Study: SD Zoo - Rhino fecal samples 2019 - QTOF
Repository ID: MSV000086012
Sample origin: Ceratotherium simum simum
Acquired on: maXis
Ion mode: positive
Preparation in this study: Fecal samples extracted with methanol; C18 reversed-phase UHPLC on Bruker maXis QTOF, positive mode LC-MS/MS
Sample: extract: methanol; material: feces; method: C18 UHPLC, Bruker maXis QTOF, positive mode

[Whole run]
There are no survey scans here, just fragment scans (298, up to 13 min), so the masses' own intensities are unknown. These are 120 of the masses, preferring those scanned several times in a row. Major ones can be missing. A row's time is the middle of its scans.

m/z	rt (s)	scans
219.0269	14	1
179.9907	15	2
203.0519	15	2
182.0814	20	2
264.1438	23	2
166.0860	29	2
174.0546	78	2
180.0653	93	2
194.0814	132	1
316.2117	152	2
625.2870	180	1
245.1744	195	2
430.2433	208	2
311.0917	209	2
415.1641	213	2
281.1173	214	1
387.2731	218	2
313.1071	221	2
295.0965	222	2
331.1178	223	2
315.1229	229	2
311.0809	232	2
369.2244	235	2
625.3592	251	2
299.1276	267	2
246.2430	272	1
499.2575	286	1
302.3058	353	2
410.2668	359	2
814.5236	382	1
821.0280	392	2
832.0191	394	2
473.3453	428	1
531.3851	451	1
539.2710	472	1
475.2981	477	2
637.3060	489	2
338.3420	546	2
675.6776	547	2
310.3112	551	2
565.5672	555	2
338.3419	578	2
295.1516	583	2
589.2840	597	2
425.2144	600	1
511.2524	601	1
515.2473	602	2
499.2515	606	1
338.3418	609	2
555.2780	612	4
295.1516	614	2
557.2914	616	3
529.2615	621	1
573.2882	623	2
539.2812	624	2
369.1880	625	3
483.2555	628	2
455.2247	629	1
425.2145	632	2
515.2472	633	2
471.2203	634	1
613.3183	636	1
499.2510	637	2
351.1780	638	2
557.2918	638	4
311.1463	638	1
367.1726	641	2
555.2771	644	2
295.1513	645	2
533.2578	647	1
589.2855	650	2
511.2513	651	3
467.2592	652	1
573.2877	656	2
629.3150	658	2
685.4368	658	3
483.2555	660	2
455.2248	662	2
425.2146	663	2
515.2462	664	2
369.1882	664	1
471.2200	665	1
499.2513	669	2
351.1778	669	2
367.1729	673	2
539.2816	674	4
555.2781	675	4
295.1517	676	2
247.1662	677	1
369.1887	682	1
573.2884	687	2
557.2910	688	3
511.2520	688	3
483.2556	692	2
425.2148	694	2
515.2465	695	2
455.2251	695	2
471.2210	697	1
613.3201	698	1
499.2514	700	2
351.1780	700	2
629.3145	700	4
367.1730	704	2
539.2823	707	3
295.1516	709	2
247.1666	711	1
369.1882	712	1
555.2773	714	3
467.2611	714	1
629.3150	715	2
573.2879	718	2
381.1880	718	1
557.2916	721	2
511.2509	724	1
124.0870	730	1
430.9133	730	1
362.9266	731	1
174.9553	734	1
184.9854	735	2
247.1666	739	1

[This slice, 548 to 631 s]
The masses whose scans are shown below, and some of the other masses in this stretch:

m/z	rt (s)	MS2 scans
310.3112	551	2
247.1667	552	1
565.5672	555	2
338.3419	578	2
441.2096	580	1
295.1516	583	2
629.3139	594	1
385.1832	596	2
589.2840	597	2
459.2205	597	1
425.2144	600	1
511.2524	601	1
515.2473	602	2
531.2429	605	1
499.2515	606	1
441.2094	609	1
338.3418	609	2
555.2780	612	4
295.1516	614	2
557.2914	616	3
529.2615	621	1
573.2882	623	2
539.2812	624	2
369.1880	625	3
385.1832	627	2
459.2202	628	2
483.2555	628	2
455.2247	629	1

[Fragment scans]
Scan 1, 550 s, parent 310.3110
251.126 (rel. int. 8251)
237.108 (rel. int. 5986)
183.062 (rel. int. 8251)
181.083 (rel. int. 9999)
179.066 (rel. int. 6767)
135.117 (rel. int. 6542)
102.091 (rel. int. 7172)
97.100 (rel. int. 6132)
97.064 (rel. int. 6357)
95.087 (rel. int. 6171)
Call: Ion formula probably C20H40NO+. A better scan would help confirm this.

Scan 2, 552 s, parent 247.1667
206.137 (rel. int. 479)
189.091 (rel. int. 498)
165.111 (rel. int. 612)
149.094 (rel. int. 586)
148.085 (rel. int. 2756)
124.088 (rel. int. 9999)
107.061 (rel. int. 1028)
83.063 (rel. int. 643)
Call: Ion formula probably C12H19N6+. Estimated probability 0.74.
Assigned peaks: 107.061: C6H7N2+; 124.088: C6H10N3+

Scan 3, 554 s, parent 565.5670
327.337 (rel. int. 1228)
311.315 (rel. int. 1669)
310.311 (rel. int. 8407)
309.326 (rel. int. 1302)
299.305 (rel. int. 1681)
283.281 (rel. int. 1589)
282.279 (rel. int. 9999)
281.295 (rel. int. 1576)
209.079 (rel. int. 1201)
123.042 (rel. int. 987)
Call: Likely N-[2-(hexadecanoylamino)ethyl]octadecanamide, CCCCCCCCCCCCCCCCCC(=O)NCCNC(=O)CCCCCCCCCCCCCCC or a close isomer (C36H72N2O2, [M+H]+). Estimated probability 0.74.
Assigned peaks: 281.295: C18H37N2+; 282.279: C18H36NO+; 299.305: C18H39N2O+; 309.326: C20H41N2+; 310.311: C20H40NO+; 327.337: C20H43N2O+

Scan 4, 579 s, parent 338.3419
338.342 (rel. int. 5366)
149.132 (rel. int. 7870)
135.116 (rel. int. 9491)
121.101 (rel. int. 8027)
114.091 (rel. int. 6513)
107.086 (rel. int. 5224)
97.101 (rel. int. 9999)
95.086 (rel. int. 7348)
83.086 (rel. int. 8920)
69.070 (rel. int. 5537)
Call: Ion C22H44NO+, likely [M+H]+ of C22H43NO; structure open. Estimated probability 0.95.
Assigned peaks: 69.070: C5H9+; 83.086: C6H11+; 95.086: C7H11+; 97.101: C7H13+; 107.086: C8H11+; 114.091: C6H12NO+; 121.101: C9H13+; 135.116: C10H15+; 149.132: C11H17+; 338.342: C22H44NO+ (precursor)

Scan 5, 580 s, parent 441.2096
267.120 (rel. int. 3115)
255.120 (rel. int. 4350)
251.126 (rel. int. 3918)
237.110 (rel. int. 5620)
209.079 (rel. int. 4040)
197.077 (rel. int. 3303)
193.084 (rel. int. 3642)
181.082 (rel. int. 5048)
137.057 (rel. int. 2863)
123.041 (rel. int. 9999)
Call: Ion C20H34NaO9+, likely [M+Na]+ of C20H34O9; structure open. A better scan would help confirm this. Estimated probability 0.81.

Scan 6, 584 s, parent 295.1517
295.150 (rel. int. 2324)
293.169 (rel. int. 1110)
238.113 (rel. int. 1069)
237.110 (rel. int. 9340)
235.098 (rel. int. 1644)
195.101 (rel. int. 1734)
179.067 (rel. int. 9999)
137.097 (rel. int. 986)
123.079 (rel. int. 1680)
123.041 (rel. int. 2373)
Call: Ion formula probably C14H24NaO5+. Estimated probability 0.80.
Assigned peaks: 123.079: C8H11O+; 137.097: C9H13O+
Possible structures for C14H24O5 [M+Na]+ (probability): 1,2-bis[(4S)-2,2-dimethyl-1,3-dioxolan-4-yl]but-3-en-2-ol, C=CC(O)(CC1COC(C)(C)O1)C1COC(C)(C)O1 (0.16); something else (0.84)

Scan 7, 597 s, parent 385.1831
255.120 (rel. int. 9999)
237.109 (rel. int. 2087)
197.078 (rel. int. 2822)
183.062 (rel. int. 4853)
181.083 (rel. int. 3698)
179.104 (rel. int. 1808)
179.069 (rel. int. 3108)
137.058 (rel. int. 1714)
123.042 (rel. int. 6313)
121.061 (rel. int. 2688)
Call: Ion formula probably C17H30NaO8+. Estimated probability 0.60.
Assigned peaks: 179.104: C9H16NaO2+

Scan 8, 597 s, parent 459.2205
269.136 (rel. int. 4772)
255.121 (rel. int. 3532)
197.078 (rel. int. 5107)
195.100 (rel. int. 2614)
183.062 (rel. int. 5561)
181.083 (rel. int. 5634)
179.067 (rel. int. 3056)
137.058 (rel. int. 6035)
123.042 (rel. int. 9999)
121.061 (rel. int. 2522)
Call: Ion formula probably C20H36NaO10+. This ion alone may not settle the call. Estimated probability 0.81.
Assigned peaks: 269.136: C12H22NaO5+

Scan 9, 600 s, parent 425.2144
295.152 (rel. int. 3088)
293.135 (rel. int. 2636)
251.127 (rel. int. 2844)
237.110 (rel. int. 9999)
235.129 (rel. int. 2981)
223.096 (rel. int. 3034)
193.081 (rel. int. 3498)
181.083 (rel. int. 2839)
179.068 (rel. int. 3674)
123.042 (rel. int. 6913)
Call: Ion C20H34NaO8+, likely [M+Na]+ of C20H34O8; structure open. Estimated probability 0.90.
Assigned peaks: 293.135: C14H22NaO5+

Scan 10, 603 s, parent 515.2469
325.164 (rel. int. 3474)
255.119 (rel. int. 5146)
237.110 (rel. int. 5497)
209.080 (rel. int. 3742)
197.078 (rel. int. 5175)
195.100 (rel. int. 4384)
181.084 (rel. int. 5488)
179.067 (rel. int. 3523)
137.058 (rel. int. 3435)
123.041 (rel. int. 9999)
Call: Ion formula probably C21H35N6O9+. The call may need more than this one scan. Estimated probability 0.61.

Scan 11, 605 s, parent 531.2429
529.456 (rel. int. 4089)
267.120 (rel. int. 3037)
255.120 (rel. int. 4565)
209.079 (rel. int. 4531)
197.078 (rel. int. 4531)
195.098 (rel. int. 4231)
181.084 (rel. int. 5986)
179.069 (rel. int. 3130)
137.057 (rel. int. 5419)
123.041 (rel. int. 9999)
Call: Unknown.

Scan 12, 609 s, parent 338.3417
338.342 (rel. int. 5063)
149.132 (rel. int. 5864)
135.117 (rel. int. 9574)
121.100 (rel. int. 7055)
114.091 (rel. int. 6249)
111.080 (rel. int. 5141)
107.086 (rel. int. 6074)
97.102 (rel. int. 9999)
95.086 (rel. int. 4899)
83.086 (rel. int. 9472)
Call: Ion C22H44NO+, likely [M+H]+ of C22H43NO; structure open. Estimated probability 0.95.
Assigned peaks: 83.086: C6H11+; 95.086: C7H11+; 97.102: C7H13+; 107.086: C8H11+; 111.080: C7H11O+; 114.091: C6H12NO+; 121.100: C9H13+; 135.117: C10H15+; 149.132: C11H17+; 338.342: C22H44NO+ (precursor)

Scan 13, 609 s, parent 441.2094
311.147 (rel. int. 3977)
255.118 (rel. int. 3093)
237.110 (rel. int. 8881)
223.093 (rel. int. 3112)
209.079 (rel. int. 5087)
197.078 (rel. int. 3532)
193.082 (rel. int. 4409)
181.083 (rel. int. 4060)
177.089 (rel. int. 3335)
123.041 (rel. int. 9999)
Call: Ion C20H34NaO9+, likely [M+Na]+ of C20H34O9; structure open. A better scan would help confirm this. Estimated probability 0.78.

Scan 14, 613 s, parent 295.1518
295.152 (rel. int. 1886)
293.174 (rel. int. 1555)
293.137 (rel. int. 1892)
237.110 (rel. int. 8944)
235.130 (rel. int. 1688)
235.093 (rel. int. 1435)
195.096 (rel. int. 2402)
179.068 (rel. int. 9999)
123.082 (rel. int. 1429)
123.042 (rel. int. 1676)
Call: Low-mass fragments fit 123.082 C8H11O+.

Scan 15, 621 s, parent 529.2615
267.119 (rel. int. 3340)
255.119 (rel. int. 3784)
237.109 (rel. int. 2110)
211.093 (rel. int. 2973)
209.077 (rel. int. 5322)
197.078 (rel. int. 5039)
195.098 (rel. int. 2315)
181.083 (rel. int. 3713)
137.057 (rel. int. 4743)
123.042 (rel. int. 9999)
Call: Ranked ion formulas (unconfirmed): C24H42NaO11+ 0.08.

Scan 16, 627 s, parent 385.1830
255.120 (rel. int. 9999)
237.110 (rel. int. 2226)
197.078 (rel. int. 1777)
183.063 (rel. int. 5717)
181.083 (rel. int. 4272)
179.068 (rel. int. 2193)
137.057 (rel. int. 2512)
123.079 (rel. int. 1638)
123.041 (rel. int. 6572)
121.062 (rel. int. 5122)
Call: Ion formula probably C17H30NaO8+. Estimated probability 0.60.
Assigned peaks: 123.079: C8H11O+

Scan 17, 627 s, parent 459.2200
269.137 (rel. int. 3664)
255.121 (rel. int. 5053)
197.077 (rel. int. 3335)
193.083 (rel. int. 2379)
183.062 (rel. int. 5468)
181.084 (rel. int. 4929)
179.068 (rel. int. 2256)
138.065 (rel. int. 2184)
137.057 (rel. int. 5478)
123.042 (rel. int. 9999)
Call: Ion formula probably C20H36NaO10+. This ion alone may not settle the call. Estimated probability 0.81.

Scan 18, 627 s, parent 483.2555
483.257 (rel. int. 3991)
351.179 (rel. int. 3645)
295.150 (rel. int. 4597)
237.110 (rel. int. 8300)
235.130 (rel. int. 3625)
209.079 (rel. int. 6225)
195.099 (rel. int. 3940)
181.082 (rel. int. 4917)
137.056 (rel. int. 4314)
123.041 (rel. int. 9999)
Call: Ion formula probably C23H40NaO9+. A better scan would help confirm this. Estimated probability 0.72.
Assigned peaks: 351.179: C17H28NaO6+

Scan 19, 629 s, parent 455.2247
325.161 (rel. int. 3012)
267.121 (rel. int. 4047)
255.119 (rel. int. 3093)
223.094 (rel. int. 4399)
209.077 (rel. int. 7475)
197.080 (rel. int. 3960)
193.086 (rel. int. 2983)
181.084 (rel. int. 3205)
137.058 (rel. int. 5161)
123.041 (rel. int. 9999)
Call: Ion C21H36NaO9+, likely [M+Na]+ of C21H36O9; structure open. A better scan would help confirm this. Estimated probability 0.76.
Assigned peaks: 325.161: C15H26NaO6+

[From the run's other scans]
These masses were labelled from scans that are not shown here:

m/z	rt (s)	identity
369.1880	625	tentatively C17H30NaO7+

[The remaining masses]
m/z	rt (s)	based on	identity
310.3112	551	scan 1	tentatively C20H40NO+
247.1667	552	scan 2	tentatively C12H19N6+
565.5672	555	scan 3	likely N-[2-(hexadecanoylamino)ethyl]octadecanamide or an isomer, C36H72N2O2 [M+H]+, usually a lab contaminant
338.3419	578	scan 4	probably C22H43NO [M+H]+
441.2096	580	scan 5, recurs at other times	probably C20H34O9 [M+Na]+ (perhaps background, or a peak's tail)
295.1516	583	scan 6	tentatively C14H24NaO5+
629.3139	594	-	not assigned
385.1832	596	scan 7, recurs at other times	tentatively C17H30NaO8+ (perhaps background, or a peak's tail)
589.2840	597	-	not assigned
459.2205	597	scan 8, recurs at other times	tentatively C20H36NaO10+ (perhaps background, or a peak's tail)
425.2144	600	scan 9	probably C20H34O8 [M+Na]+
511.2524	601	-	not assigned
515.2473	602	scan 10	tentatively C21H35N6O9+
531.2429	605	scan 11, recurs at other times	not assigned (perhaps background, or a peak's tail)
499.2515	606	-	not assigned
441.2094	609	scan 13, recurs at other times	probably C20H34O9 [M+Na]+ (perhaps background, or a peak's tail)
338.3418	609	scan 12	probably C22H43NO [M+H]+
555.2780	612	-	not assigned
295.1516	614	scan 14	not assigned
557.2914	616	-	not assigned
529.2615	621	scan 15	not assigned
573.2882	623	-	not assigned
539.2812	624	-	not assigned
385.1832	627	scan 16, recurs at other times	tentatively C17H30NaO8+ (perhaps background, or a peak's tail)
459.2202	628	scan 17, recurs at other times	tentatively C20H36NaO10+ (perhaps background, or a peak's tail)
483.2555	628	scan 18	tentatively C23H40NaO9+
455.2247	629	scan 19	probably C21H36O9 [M+Na]+